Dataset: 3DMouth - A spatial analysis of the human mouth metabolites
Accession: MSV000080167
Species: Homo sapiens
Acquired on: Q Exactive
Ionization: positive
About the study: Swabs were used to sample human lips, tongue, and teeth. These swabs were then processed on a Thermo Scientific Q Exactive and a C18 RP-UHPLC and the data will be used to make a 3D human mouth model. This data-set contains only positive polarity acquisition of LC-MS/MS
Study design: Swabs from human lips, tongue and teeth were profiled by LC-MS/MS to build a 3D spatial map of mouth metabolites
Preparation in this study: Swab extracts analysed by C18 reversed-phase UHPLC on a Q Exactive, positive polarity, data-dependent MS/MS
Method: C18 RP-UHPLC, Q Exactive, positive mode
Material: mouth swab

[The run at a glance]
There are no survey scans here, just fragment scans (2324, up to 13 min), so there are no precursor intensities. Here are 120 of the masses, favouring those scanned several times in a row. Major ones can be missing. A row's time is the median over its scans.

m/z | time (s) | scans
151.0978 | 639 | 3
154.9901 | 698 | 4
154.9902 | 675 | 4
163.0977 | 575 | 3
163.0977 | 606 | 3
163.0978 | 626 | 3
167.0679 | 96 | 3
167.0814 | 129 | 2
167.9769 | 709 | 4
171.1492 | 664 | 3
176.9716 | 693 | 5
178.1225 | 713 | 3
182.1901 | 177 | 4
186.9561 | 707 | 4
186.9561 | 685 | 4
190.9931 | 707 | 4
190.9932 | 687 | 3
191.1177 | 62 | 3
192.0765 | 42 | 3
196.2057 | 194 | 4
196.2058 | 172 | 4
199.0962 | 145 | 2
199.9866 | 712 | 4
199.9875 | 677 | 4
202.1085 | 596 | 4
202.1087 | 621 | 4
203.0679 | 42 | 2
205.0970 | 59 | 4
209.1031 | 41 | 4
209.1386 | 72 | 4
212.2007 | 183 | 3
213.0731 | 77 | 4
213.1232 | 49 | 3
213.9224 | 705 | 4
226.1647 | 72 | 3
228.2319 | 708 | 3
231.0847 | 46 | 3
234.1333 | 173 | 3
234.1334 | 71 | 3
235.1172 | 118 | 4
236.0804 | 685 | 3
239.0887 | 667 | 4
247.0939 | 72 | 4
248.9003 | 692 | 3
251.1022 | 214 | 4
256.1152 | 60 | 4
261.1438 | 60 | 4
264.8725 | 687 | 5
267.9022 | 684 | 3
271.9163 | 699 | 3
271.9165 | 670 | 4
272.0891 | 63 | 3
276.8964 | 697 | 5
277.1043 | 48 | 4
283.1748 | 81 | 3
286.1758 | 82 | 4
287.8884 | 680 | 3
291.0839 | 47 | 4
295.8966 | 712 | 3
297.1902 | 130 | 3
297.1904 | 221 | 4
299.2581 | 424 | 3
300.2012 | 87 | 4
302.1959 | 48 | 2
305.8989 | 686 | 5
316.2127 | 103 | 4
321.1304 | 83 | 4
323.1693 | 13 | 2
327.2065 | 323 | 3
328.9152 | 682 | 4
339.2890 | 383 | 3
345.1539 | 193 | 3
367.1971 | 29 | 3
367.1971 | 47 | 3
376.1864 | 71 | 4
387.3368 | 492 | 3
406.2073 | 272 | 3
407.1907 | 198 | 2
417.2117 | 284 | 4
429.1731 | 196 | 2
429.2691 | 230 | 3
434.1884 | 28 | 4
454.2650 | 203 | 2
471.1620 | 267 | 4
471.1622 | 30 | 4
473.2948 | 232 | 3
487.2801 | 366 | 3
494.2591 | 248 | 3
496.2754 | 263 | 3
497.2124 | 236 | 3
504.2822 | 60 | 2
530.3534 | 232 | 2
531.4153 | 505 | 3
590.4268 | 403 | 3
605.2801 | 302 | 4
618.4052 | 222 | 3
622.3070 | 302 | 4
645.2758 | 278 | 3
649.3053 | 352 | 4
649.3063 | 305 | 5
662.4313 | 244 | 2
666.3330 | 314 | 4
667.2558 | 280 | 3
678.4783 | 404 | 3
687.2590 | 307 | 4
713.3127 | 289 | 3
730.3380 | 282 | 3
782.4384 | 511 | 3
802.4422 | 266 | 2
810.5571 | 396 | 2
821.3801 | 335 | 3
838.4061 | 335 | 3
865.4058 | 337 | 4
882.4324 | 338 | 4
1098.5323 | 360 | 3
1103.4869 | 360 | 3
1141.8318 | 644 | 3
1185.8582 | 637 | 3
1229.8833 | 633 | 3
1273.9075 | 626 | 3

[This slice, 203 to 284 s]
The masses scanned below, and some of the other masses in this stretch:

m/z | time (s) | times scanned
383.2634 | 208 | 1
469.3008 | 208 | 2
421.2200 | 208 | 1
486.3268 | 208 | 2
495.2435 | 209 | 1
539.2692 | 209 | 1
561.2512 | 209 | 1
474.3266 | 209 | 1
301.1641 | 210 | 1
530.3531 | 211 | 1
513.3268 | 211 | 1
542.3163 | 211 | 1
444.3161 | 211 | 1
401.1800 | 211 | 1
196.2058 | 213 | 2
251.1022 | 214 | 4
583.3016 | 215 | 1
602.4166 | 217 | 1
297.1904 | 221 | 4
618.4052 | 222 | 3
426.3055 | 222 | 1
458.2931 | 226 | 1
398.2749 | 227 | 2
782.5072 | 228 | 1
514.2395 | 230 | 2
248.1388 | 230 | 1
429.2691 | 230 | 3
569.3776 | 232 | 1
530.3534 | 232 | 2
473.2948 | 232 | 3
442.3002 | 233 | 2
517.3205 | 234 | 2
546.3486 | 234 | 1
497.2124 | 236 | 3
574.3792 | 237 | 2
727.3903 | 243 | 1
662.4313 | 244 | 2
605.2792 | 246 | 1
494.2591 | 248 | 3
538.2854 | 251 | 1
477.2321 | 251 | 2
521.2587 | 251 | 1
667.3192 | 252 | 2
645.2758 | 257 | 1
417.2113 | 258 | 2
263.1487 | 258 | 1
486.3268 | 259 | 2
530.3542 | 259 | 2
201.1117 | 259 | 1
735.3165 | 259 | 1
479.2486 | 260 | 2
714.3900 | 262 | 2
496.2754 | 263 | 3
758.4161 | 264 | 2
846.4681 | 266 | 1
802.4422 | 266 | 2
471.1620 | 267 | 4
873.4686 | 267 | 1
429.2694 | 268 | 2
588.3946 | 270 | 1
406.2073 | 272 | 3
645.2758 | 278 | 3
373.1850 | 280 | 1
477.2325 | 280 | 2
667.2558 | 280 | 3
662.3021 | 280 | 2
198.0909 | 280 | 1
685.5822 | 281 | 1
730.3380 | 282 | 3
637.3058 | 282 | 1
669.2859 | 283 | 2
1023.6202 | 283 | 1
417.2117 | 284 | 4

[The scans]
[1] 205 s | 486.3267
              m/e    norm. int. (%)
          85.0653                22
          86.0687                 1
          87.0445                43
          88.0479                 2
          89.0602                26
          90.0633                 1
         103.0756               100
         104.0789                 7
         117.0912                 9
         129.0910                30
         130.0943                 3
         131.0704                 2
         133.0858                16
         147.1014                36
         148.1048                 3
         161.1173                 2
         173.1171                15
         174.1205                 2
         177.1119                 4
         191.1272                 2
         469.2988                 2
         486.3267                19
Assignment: Fragment formulas: 103.0756 C5H11O2+, 87.0445 C4H7O2+. [M+NH4]+ of C22H44O10; best candidate, uncertain: C=CCOCCOCCOCCOCCOCCOCCOCCOCCOCCOC. Likely class: Organooxygen compounds.
Structure candidates for C22H44O10 [M+NH4]+, most likely first: C=CCOCCOCCOCCOCCOCCOCCOCCOCCOCCOC (61%) | something else (39%)

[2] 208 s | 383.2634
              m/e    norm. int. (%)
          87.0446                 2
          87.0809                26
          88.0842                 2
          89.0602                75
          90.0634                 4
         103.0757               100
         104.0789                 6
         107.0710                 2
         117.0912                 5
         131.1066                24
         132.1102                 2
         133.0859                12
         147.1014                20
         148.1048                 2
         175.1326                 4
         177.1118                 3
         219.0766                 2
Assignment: [M+H]+ of C18H38O8; best candidate, uncertain: CCCOCCOCCOCCOCCOCCOCCOCCOC. Likely class: Organooxygen compounds.
Structure candidates for C18H38O8 [M+H]+, most likely first: CCCOCCOCCOCCOCCOCCOCCOCCOC (52%) | COCCOCCOCCOCCOCCOCCOCCOC(C)C (13%) | something else (35%)

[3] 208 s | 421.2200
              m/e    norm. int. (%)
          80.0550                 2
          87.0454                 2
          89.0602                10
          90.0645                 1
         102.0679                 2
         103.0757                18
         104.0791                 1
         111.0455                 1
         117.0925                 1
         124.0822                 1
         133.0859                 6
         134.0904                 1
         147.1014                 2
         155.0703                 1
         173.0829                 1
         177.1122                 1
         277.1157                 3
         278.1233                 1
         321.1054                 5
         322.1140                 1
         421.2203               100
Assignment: Comes out with scan 2, and together they fit one molecule, C18H38O8, as [M+H]+ there and [M+K]+ here. That would make the ion C18H38KO8+.

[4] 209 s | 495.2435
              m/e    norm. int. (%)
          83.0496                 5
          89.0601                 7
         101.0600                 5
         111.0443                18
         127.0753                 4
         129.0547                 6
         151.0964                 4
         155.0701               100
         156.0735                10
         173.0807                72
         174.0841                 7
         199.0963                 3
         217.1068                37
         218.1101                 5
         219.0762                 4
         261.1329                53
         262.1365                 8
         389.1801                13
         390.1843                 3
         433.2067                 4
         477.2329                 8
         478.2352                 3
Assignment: Tentative composition C22H39O12+. Another ion of the same compound would help confirm this.

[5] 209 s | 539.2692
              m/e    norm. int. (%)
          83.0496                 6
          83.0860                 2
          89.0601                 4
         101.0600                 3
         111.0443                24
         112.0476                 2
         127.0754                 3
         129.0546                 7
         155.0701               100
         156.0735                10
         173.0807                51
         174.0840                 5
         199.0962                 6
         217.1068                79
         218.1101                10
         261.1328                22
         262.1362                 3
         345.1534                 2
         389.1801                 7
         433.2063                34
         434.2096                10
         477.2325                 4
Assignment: Assigned product ions: 217.1068 C10H17O5+, 173.0807 C8H13O4+. C24H43O13+; most likely C24H42O13 as [M+H]+. No structure assigned. Likely class: Carboxylic acids and derivatives.
Structure candidates for C24H42O13 [M+H]+, most likely first: O=C(CCCCC(=O)OCCOCCOC(=O)CCCCC(=O)OCCOCCO)OCCOCCO (in silico) (13%) | something else (87%)

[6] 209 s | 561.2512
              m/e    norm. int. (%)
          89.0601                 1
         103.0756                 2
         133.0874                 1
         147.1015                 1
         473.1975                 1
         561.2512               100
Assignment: Appears at about the same time as scan 5, and together they fit one molecule, C24H42O13, as [M+H]+ there and [M+Na]+ here. That would make the ion C24H42NaO13+.

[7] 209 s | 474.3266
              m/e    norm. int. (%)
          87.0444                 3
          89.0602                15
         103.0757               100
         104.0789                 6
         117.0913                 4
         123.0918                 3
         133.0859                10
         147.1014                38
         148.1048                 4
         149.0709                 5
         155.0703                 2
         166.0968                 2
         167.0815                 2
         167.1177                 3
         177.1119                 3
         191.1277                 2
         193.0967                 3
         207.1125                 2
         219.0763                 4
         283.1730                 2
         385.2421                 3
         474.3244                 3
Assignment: C21H48NO10+; most likely C21H44O10 as [M+NH4]+. No structure assigned. Likely class: Organooxygen compounds.

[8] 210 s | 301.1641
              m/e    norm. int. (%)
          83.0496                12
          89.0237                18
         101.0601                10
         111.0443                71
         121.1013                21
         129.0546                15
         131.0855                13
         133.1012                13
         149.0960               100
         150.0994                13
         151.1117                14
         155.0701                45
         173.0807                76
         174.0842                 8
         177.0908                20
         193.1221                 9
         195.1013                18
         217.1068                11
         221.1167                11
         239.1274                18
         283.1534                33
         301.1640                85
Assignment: Fragment formulas: 283.1534 C15H23O5+, 195.1013 C11H15O3+, 173.0807 C8H13O4+, 149.0960 C10H13O+, 121.1013 C9H13+, 111.0443 C6H7O2+. Tentative composition C15H25O6+.

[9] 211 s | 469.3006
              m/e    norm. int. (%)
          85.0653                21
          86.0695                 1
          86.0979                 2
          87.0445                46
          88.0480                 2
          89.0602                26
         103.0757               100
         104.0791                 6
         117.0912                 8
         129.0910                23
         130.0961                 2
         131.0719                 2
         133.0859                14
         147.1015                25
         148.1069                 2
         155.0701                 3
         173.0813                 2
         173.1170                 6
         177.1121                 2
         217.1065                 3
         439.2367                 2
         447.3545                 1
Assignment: Comes out with scan 1, and the two masses fit one molecule, C22H44O10, as [M+NH4]+ there and [M+H]+ here. That would make the ion C22H45O10+.

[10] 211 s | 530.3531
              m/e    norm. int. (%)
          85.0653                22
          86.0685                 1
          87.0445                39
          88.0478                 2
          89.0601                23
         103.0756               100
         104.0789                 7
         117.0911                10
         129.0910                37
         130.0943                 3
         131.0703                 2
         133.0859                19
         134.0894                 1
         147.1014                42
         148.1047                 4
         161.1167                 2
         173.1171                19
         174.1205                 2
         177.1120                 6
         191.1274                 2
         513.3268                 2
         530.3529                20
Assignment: [M+NH4]+ of C24H48O11; best candidate, uncertain: C=CCOCCOCCOCCOCCOCCOCCOCCOCCOCCOCCOC.
Structure candidates for C24H48O11 [M+NH4]+, most likely first: C=CCOCCOCCOCCOCCOCCOCCOCCOCCOCCOCCOC (52%) | C=COCCCOCCOCCOCCOCCOCCOCCOCCOCCOCCOC (3%) | something else (45%)

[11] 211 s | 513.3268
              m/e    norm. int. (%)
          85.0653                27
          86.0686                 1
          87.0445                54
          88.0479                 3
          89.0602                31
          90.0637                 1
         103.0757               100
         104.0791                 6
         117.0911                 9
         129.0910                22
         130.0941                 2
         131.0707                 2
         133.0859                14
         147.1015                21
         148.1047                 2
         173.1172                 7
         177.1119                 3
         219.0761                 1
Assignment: Comes out with scan 10, and the two masses fit one molecule, C24H48O11, as [M+NH4]+ there and [M+H]+ here. So this ion is probably C24H49O11+.

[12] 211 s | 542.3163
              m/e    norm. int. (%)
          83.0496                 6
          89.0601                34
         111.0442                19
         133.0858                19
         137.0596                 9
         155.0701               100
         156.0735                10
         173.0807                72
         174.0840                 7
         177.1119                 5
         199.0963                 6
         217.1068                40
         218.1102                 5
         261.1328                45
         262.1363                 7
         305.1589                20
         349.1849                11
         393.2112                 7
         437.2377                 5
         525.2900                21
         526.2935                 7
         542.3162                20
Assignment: C24H48NO12+; most likely C24H44O12 as [M+NH4]+. No structure assigned. Likely class: Carboxylic acids and derivatives.

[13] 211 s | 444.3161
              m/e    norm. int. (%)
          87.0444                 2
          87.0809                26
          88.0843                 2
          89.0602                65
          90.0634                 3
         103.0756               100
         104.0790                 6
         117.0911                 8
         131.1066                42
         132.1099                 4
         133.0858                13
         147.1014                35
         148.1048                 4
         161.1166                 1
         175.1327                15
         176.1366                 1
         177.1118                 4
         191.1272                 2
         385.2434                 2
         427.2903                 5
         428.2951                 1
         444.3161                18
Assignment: Peaks explained: 147.1014 C7H15O3+, 131.1066 C7H15O2+, 103.0756 C5H11O2+, 89.0602 C4H9O2+. C20H46NO9+; most likely C20H42O9 as [M+NH4]+. No structure assigned. Likely class: Organooxygen compounds.
Structure candidates for C20H42O9 [M+NH4]+, most likely first: CCCOCCOCCOCCOCCOCCOCCOCCOCCOC (35%) | COCCOCCOCCOCCOCCOCCOCCOCCOC(C)C (8%) | something else (57%)

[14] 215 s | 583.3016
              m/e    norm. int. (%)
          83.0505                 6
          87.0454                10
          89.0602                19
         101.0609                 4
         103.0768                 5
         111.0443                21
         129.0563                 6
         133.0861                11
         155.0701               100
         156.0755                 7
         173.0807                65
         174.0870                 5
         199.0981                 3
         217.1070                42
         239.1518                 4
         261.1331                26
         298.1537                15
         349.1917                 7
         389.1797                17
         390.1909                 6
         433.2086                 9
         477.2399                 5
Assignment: Low-mass fragments fit 133.0861 C6H13O3+, 111.0443 C6H7O2+, 89.0602 C4H9O2+. No formula scored well. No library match.

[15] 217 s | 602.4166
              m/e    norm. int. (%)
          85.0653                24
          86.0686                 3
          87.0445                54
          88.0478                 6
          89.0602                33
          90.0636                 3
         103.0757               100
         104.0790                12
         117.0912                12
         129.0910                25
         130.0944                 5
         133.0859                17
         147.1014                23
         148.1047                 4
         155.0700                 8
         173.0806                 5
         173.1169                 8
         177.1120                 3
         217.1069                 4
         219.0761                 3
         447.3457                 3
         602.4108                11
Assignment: Low-mass fragments fit 117.0912 C6H13O2+, 103.0757 C5H11O2+, 89.0602 C4H9O2+, 87.0445 C4H7O2+, 85.0653 C5H9O+. Tentative formulas, best first: C32H61NO7P+, score 0.40. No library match.

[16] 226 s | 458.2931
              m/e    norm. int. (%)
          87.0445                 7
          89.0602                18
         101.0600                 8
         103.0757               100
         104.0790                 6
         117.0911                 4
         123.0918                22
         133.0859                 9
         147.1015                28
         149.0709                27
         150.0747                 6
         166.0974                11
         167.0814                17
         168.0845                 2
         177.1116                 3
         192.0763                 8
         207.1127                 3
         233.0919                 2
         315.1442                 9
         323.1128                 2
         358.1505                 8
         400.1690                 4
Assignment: Low-mass fragments fit 166.0974 C8H12N3O+, 133.0859 C6H13O3+, 123.0918 C7H11N2+, 103.0757 C5H11O2+, 89.0602 C4H9O2+. No formula scored well. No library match.

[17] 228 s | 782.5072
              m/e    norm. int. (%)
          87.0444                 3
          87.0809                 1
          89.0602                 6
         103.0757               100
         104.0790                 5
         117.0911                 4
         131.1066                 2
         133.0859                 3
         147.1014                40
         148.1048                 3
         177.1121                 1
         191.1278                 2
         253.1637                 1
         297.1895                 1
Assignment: Low-mass fragments fit 103.0757 C5H11O2+, 89.0602 C4H9O2+. No formula scored well. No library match.

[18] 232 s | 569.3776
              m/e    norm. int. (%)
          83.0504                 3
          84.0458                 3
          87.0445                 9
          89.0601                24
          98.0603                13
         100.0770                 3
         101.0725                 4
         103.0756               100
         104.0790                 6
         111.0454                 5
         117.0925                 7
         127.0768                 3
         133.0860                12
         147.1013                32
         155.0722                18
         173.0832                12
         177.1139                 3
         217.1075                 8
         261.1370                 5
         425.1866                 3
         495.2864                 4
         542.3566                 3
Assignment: Low-mass fragments fit 133.0860 C6H13O3+, 103.0756 C5H11O2+, 98.0603 C5H8NO+, 89.0601 C4H9O2+, 87.0445 C4H7O2+. No formula scored well. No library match.

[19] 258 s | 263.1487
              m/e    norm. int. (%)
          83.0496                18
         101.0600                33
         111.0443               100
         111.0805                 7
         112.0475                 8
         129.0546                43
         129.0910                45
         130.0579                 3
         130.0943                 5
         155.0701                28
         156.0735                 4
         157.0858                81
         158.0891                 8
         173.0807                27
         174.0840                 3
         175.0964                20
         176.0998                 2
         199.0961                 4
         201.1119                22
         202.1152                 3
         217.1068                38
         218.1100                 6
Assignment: C12H23O6+; most likely C12H22O6 as [M+H]+. No structure assigned. Likely class: Fatty Acyls.
Structure candidates for C12H22O6 [M+H]+, most likely first: CCOC(=O)CCCCC(=O)OCCOCCO (in silico) (21%) | something else (79%)

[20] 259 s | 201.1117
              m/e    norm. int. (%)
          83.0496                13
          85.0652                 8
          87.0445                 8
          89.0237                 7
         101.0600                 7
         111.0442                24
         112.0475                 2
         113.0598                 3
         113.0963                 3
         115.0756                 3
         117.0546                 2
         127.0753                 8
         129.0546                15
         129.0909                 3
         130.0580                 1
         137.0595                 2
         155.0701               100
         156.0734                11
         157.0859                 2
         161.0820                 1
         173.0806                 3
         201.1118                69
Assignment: Peaks explained: 129.0546 C6H9O3+, 111.0442 C6H7O2+, 83.0496 C5H7O+. Tentative composition C10H17O4+.

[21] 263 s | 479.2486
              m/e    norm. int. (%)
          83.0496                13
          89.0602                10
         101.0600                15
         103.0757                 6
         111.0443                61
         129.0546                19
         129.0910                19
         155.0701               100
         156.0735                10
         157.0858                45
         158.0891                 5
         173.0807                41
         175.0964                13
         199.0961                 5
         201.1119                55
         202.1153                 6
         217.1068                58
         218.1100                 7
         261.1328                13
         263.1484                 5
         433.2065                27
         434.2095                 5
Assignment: C22H39O11+; most likely C22H38O11 as [M+H]+. No structure assigned.
Structure candidates for C22H38O11 [M+H]+, most likely first: CCOC(=O)CCCCC(=O)OCCOCCOCCOC(=O)CCCCC(=O)OCCO (in silico) (7%) | CCOC(=O)CCCCC(=O)OCCOCCOC(=O)CCCCC(=O)OCCOCCO (in silico) (3%) | something else (90%)

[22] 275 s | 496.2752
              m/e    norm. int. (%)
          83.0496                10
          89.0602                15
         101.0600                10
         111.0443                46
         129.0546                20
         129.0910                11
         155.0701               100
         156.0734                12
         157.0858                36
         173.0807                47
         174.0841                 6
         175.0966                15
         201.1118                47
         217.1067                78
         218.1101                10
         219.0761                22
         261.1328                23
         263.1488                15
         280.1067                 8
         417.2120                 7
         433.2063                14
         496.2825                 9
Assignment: Comes out with scan 21, and together they fit one molecule, C22H38O11, as [M+H]+ there and [M+NH4]+ here. So this ion is probably C22H42NO11+.

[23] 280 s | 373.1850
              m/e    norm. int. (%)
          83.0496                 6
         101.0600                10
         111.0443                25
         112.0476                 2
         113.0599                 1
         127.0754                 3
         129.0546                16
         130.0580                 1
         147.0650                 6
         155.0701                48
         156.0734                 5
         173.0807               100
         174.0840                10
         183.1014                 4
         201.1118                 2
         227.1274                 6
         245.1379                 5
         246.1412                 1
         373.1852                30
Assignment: C18H29O8+; most likely C18H28O8 as [M+H]+. No structure assigned.
Structure candidates for C18H28O8 [M+H]+, most likely first: O=C1CCCCC(=O)OCCOC(=O)CCCCC(=O)OCCCCO1 (in silico) (12%) | O=C1CCCCC(=O)OCCCCOC(=O)CCC(=O)OCCCCO1 (in silico) (3%) | something else (85%)

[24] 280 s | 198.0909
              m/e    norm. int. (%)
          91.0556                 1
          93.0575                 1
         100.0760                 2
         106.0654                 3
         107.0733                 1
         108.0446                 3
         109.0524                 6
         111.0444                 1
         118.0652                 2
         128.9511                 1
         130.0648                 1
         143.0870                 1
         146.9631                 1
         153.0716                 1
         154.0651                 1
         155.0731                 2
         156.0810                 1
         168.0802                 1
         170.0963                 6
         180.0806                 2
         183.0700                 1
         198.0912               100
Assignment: The ion is C13H12NO+.

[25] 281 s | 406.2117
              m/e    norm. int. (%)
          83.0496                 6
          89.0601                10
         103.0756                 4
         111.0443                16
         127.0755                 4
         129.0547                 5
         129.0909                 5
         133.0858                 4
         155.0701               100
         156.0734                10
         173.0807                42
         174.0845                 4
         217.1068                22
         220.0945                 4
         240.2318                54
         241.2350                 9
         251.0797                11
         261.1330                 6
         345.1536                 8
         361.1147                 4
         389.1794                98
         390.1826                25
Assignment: Low-mass fragments fit 129.0547 C6H9O3+, 111.0443 C6H7O2+, 89.0601 C4H9O2+, 83.0496 C5H7O+. No formula scored well. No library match.

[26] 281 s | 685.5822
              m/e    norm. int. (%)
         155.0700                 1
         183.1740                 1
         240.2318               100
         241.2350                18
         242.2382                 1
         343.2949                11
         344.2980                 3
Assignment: The ion is C38H77N4O6+.

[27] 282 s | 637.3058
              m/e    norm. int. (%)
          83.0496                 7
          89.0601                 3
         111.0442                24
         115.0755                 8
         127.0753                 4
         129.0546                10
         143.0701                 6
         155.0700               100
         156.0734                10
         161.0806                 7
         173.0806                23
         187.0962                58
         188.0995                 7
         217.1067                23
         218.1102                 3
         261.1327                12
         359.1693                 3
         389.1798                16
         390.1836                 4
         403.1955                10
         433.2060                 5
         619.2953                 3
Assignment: Fragments: 217.1067 C10H17O5+, 187.0962 C9H15O4+, 173.0806 C8H13O4+, 111.0442 C6H7O2+. C29H49O15+; most likely C29H48O15 as [M+H]+. No structure assigned.
Structure candidates for C29H48O15 [M+H]+, most likely first: COC(=O)CCCCC(=O)OCCOCCOC(=O)CCCCC(=O)OCCOCCOC(=O)CCCCC(=O)OCCO (in silico) (13%) | something else (87%)

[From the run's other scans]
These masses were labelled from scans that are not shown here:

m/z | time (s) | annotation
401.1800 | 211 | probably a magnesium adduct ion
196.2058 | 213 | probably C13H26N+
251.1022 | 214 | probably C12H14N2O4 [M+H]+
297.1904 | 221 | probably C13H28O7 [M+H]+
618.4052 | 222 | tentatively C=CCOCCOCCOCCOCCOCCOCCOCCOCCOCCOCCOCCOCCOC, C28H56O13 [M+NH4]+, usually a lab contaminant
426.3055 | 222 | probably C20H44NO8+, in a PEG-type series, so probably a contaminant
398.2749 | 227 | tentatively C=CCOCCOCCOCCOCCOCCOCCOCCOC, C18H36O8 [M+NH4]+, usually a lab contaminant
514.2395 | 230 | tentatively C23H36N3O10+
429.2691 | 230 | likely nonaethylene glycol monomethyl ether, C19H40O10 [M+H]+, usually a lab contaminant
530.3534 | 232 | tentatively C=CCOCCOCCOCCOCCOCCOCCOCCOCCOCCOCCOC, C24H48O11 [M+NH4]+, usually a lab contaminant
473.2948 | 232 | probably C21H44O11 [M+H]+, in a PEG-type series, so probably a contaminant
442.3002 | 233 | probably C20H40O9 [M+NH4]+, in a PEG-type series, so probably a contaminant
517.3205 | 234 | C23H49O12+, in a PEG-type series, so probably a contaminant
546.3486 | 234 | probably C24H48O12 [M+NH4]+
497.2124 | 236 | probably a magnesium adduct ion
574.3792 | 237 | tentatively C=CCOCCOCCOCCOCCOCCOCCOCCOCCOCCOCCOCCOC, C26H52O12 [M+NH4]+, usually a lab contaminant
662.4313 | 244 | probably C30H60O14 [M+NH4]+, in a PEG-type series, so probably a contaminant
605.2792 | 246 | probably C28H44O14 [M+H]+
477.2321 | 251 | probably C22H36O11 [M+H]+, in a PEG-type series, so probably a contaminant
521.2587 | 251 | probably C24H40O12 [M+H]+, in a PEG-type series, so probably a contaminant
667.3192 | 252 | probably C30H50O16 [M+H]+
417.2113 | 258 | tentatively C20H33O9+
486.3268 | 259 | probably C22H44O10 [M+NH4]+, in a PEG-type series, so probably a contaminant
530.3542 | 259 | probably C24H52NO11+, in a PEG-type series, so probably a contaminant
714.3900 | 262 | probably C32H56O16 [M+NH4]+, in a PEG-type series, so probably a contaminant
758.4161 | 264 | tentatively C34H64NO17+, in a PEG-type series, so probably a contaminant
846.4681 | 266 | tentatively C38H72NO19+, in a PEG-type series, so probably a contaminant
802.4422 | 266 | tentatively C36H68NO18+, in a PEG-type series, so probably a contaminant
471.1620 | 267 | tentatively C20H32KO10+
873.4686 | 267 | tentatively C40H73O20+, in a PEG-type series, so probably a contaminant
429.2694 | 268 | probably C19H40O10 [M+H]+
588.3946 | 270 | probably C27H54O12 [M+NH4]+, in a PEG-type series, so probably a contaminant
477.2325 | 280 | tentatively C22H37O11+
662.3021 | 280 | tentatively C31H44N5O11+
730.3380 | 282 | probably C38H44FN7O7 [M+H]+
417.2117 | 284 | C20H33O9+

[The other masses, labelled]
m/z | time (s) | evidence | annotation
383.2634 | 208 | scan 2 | tentatively CCCOCCOCCOCCOCCOCCOCCOCCOC, C18H38O8 [M+H]+, usually a lab contaminant
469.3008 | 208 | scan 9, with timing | probably [M+H]+ of the molecule that gives 486.3268 (tentatively C=CCOCCOCCOCCOCCOCCOCCOCCOCCOCCOC), usually a lab contaminant
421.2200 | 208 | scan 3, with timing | probably [M+K]+ of the molecule that gives 383.2634 (tentatively CCCOCCOCCOCCOCCOCCOCCOCCOC), usually a lab contaminant
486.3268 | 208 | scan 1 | tentatively C=CCOCCOCCOCCOCCOCCOCCOCCOCCOCCOC, C22H44O10 [M+NH4]+, usually a lab contaminant
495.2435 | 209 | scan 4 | tentatively C22H39O12+, in a PEG-type series, so probably a contaminant
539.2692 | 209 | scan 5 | probably C24H42O13 [M+H]+, in a PEG-type series, so probably a contaminant
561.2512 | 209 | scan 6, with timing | probably [M+Na]+ of the molecule that gives 539.2692 (C24H42O13), in a PEG-type series, so probably a contaminant
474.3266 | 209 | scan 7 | probably C21H44O10 [M+NH4]+
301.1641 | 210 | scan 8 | tentatively C15H25O6+
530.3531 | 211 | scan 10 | tentatively C=CCOCCOCCOCCOCCOCCOCCOCCOCCOCCOCCOC, C24H48O11 [M+NH4]+, usually a lab contaminant
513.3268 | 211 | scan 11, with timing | probably [M+H]+ of the molecule that gives 530.3531 (tentatively C=CCOCCOCCOCCOCCOCCOCCOCCOCCOCCOCCOC), usually a lab contaminant
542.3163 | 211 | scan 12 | probably C24H44O12 [M+NH4]+, in a PEG-type series, so probably a contaminant
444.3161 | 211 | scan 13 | probably C20H42O9 [M+NH4]+, in a PEG-type series, so probably a contaminant
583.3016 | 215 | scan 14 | unknown
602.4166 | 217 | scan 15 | unknown
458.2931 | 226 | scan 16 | unknown
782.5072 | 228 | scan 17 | unknown
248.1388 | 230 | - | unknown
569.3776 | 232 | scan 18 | unknown
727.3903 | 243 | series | probably an ethoxylated polymer, in a series 44.026 Da apart in neutral mass
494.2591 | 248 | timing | probably [M+NH4]+ of the molecule that gives 477.2321 (C22H36O11), in a PEG-type series, so probably a contaminant
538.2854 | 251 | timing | probably [M+NH4]+ of the molecule that gives 521.2587 (C24H40O12), in a PEG-type series, so probably a contaminant
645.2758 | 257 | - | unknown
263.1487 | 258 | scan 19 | probably C12H22O6 [M+H]+
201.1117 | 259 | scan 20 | tentatively C10H17O4+
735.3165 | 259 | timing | probably [M+K]+ of the molecule that gives 714.3900 (C32H56O16), in a PEG-type series, so probably a contaminant
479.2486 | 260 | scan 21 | probably C22H38O11 [M+H]+
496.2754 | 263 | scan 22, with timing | probably [M+NH4]+ of the molecule that gives 479.2486 (C22H38O11)
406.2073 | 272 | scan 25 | unknown
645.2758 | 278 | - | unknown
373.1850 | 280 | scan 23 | probably C18H28O8 [M+H]+
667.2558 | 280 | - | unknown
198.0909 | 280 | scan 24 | C13H12NO+
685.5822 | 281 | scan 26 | C38H77N4O6+
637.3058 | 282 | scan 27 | probably C29H48O15 [M+H]+
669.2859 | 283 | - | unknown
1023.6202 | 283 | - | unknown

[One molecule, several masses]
- At 208 s, 2 masses probably come from one molecule, tentatively CCCOCCOCCOCCOCCOCCOCCOCCOC (C18H38O8), usually a lab contaminant: 383.2634 [M+H]+ and 421.2200 [M+K]+.
- At 208 s, 2 masses probably come from one molecule, tentatively C=CCOCCOCCOCCOCCOCCOCCOCCOCCOCCOC (C22H44O10), usually a lab contaminant: 486.3268 [M+NH4]+ and 469.3008 [M+H]+.
- At 209 s, 2 masses probably come from one molecule, C24H42O13, in a PEG-type series, so probably a contaminant: 539.2692 [M+H]+ and 561.2512 [M+Na]+.
- At 211 s, 2 masses probably come from one molecule, tentatively C=CCOCCOCCOCCOCCOCCOCCOCCOCCOCCOCCOC (C24H48O11), usually a lab contaminant: 530.3531 [M+NH4]+ and 513.3268 [M+H]+.
- At 251 s, 2 masses probably come from one molecule, C22H36O11, in a PEG-type series, so probably a contaminant: 477.2321 [M+H]+ and 494.2591 [M+NH4]+.
- At 251 s, 2 masses probably come from one molecule, C24H40O12, in a PEG-type series, so probably a contaminant: 521.2587 [M+H]+ and 538.2854 [M+NH4]+.
- At 260 s, 2 masses probably come from one molecule, C22H38O11: 479.2486 [M+H]+ and 496.2754 [M+NH4]+.
- At 262 s, 2 masses probably come from one molecule, C32H56O16, in a PEG-type series, so probably a contaminant: 714.3900 [M+NH4]+ and 735.3165 [M+K]+.